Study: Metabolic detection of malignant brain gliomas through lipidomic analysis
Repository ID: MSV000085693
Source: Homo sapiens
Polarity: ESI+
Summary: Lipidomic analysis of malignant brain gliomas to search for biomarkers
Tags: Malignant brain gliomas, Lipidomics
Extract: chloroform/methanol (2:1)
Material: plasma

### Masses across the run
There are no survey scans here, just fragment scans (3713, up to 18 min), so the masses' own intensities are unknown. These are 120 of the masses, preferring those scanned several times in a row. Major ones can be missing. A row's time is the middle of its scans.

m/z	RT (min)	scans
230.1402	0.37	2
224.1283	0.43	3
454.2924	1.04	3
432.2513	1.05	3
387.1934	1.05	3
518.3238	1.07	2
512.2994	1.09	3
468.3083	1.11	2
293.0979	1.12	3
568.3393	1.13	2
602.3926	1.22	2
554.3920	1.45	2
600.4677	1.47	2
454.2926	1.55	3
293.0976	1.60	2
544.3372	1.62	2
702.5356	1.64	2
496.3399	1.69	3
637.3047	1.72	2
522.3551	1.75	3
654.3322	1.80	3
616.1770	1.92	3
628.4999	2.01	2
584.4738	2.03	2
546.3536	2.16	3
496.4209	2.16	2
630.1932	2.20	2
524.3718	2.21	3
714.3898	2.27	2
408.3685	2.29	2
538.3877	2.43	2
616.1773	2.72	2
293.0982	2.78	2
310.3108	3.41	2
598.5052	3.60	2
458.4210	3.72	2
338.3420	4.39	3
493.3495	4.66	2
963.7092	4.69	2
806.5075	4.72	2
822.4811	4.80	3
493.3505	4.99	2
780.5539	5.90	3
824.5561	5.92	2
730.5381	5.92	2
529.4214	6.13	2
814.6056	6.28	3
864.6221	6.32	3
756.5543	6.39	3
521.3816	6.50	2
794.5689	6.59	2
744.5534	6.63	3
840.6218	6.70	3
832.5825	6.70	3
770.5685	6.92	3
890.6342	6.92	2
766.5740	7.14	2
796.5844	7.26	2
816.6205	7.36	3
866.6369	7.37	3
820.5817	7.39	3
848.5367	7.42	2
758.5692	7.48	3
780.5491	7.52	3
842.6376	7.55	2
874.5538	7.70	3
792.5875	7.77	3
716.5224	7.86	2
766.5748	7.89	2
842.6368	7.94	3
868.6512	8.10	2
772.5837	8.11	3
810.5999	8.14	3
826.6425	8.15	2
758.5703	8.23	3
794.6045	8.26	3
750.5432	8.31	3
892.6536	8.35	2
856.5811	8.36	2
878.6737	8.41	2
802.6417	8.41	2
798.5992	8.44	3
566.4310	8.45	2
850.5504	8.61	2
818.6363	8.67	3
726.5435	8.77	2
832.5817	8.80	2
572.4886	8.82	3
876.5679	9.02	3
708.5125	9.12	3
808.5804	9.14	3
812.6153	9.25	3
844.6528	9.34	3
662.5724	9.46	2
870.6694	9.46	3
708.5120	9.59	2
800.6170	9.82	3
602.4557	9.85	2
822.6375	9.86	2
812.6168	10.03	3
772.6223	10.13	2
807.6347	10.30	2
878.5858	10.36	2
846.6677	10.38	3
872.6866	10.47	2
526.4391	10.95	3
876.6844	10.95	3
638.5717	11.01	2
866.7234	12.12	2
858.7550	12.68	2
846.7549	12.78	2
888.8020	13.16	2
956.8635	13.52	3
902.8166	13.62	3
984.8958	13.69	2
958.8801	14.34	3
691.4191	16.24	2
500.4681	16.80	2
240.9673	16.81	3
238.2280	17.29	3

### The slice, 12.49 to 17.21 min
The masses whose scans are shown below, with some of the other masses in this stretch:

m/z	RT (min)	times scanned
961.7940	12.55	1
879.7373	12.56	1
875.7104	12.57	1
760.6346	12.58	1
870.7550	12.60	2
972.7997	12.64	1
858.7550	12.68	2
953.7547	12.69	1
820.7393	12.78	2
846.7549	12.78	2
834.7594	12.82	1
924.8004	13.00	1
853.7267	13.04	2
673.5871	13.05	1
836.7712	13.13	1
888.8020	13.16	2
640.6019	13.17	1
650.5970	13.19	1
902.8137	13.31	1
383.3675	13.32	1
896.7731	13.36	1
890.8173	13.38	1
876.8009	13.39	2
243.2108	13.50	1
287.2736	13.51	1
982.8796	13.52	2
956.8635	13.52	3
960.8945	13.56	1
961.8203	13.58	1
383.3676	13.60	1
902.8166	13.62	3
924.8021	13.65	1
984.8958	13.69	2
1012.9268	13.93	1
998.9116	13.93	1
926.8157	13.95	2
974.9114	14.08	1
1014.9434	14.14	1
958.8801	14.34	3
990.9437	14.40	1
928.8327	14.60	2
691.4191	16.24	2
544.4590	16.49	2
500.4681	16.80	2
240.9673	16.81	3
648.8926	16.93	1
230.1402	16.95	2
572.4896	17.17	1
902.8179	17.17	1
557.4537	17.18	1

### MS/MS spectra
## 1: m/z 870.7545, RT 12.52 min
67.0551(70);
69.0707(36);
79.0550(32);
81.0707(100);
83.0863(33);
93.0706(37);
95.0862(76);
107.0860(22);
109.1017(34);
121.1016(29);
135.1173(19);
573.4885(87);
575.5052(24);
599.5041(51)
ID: triacylglycerol; TG 52:5; C55H96O6; [M+NH4]+.

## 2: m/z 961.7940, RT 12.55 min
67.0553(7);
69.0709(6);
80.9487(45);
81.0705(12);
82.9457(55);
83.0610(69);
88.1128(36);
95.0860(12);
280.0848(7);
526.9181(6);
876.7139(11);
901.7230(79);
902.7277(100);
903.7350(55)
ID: Tentative composition C54H110N2O9P+. This scan alone may not settle the call.

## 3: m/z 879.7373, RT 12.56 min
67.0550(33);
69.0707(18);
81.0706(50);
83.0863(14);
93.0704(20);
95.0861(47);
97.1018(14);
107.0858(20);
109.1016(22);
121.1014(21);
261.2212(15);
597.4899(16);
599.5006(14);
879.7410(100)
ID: Fragments: 109.1016 C8H13+, 95.0861 C7H11+, 81.0706 C6H9+, 67.0550 C5H7+. Likely formula C55H100O6 ([M+Na]+, ion C55H100NaO6+).

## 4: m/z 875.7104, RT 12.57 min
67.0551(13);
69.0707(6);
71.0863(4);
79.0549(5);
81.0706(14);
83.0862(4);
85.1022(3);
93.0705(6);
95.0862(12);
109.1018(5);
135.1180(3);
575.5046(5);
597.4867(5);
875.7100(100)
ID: Comes out with scan 1, and together they fit one molecule, C55H96O6, as [M+NH4]+ there and [M+Na]+ here. The ion is then C55H96NaO6+.

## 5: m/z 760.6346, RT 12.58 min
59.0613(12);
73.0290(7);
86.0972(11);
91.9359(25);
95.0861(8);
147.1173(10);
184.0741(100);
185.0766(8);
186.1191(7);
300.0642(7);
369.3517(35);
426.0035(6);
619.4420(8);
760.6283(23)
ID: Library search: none. No formula scored well. Fragments with one fitting formula: 147.1173 C11H15+, 95.0861 C7H11+, 86.0972 C5H12N+, 73.0290 C3H5O2+, 59.0613 C2H7N2+.

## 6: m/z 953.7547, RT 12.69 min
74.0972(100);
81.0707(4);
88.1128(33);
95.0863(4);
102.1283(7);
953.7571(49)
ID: Peaks explained: 95.0863 C7H11+, 81.0707 C6H9+. Tentative composition C61H102NaO6+. Much of the strong signal is not assigned to this ion.

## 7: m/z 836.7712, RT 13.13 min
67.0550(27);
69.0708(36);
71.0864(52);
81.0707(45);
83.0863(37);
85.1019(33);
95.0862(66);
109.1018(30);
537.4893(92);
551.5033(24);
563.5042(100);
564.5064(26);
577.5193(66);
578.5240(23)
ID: Assigned ions: 563.5042 C36H67O4+, 537.4893 C34H65O4+. Lipid: TG 49:1 (C52H98O6, [M+NH4]+). Only the total of carbons and double bonds is known.

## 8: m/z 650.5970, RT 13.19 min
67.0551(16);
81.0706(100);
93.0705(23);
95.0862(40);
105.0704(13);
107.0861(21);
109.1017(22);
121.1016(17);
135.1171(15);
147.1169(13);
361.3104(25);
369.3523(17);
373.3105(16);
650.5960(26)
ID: Tentative composition C45H77O2+. What was isolated is the M+1 isotope of that ion.

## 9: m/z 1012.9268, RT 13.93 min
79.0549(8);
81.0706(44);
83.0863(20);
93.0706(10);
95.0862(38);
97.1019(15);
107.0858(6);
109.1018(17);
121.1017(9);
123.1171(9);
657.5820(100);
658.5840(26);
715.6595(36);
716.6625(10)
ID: [M+NH4]+ of TG 62:4, C65H118O6 (rule-based lipid annotation).

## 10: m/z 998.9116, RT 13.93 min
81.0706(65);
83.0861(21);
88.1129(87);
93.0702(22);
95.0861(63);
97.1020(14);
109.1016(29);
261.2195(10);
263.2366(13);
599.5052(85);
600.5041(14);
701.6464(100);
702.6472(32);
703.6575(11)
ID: Ion formula C64H120NO6+; adduct and structure open. Likely class: Glycerolipids.

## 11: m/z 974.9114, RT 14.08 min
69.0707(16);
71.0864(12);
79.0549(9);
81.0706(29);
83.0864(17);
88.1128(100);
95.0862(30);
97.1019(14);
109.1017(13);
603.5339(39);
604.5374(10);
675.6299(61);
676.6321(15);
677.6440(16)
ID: Ion formula C62H120NO6+; adduct and structure open. Likely class: Glycerolipids.

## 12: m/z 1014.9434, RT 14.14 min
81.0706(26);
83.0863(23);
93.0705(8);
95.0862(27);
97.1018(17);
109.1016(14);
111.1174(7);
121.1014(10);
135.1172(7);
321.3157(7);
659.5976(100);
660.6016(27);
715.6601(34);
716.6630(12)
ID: Level 3: TG 62:3 | C65H120O6 | [M+NH4]+.

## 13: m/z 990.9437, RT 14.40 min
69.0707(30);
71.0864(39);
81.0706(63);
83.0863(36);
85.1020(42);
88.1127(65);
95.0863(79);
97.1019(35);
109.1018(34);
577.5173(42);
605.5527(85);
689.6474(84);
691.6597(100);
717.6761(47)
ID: Assigned ions: 717.6761 C47H89O4+, 691.6597 C45H87O4+, 689.6474 C45H85O4+, 605.5527 C39H73O4+, 95.0863 C7H11+, 81.0706 C6H9+. Ion formula C63H124NO6+; adduct and structure open.

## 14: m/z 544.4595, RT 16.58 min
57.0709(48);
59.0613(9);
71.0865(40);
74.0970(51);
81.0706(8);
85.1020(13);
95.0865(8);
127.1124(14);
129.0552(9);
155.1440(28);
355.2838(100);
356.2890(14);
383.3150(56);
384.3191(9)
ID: Fragment formulas: 155.1440 C10H19O+, 129.0552 C6H9O3+, 127.1124 C8H15O+, 85.1020 C6H13+, 71.0865 C5H11+, 57.0709 C4H9+. Ion formula C31H62NO6+; adduct and structure open.

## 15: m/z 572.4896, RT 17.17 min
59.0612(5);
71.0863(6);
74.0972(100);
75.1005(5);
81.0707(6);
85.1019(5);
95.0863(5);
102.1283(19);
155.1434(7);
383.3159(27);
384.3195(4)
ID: Ion formula C33H66NO6+; adduct and structure open. Likely class: Glycerolipids.

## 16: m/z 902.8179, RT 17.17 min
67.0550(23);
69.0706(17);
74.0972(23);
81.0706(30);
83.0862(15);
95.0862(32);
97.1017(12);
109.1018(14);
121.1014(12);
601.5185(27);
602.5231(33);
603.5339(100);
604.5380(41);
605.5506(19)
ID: Ion formula C57H108NO6+; adduct and structure open. Likely class: Glycerolipids.

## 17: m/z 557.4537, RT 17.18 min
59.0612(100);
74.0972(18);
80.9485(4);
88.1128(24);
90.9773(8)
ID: Ion formula C31H61N2O6+; adduct and structure open. This ion alone may not settle the call.

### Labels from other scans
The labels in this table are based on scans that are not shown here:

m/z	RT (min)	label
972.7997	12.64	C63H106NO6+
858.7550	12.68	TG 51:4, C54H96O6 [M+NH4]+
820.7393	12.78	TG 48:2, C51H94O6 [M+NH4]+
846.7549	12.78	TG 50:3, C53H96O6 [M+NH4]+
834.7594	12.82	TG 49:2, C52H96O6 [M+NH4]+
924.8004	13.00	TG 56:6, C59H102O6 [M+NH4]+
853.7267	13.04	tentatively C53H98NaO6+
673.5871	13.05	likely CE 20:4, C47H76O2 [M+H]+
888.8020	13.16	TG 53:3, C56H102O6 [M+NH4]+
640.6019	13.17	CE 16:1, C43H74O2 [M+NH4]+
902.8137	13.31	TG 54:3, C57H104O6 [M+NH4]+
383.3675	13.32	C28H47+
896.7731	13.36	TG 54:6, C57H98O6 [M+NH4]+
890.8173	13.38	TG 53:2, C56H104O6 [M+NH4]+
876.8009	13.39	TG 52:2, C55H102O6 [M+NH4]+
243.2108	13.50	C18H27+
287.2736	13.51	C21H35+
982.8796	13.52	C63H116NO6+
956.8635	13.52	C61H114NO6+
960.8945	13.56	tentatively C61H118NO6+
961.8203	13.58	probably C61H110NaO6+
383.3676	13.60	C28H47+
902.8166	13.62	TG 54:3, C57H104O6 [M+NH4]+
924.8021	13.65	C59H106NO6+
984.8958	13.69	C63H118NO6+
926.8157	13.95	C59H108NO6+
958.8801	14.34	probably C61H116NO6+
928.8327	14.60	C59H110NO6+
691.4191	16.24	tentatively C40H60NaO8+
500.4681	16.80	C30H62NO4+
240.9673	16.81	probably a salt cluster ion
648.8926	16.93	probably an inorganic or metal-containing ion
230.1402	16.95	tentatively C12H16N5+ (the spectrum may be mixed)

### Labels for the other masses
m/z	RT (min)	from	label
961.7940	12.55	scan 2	tentatively C54H110N2O9P+
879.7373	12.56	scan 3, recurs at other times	probably C55H100O6 [M+Na]+ (perhaps background, or a peak's tail)
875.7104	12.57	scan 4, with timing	probably [M+Na]+ of the molecule that gives 870.7550 (TG 52:5)
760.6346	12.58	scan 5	unassigned
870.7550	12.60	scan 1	TG 52:5, C55H96O6 [M+NH4]+
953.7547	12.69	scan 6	tentatively C61H102NaO6+ (the spectrum may be mixed)
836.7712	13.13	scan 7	TG 49:1, C52H98O6 [M+NH4]+
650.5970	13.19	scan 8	perhaps an isotope peak of C45H77O2+
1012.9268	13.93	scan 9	TG 62:4, C65H118O6 [M+NH4]+
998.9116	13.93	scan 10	C64H120NO6+
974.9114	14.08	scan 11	C62H120NO6+
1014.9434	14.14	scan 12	TG 62:3, C65H120O6 [M+NH4]+
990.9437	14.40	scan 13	C63H124NO6+
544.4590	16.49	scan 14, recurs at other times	C31H62NO6+ (perhaps background, or a peak's tail)
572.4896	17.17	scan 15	C33H66NO6+
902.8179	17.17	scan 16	C57H108NO6+
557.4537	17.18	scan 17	probably C31H61N2O6+

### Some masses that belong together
- At 12.60 min, 2 masses probably come from one molecule, TG 52:5 (C55H96O6): 870.7550 [M+NH4]+ and 875.7104 [M+Na]+.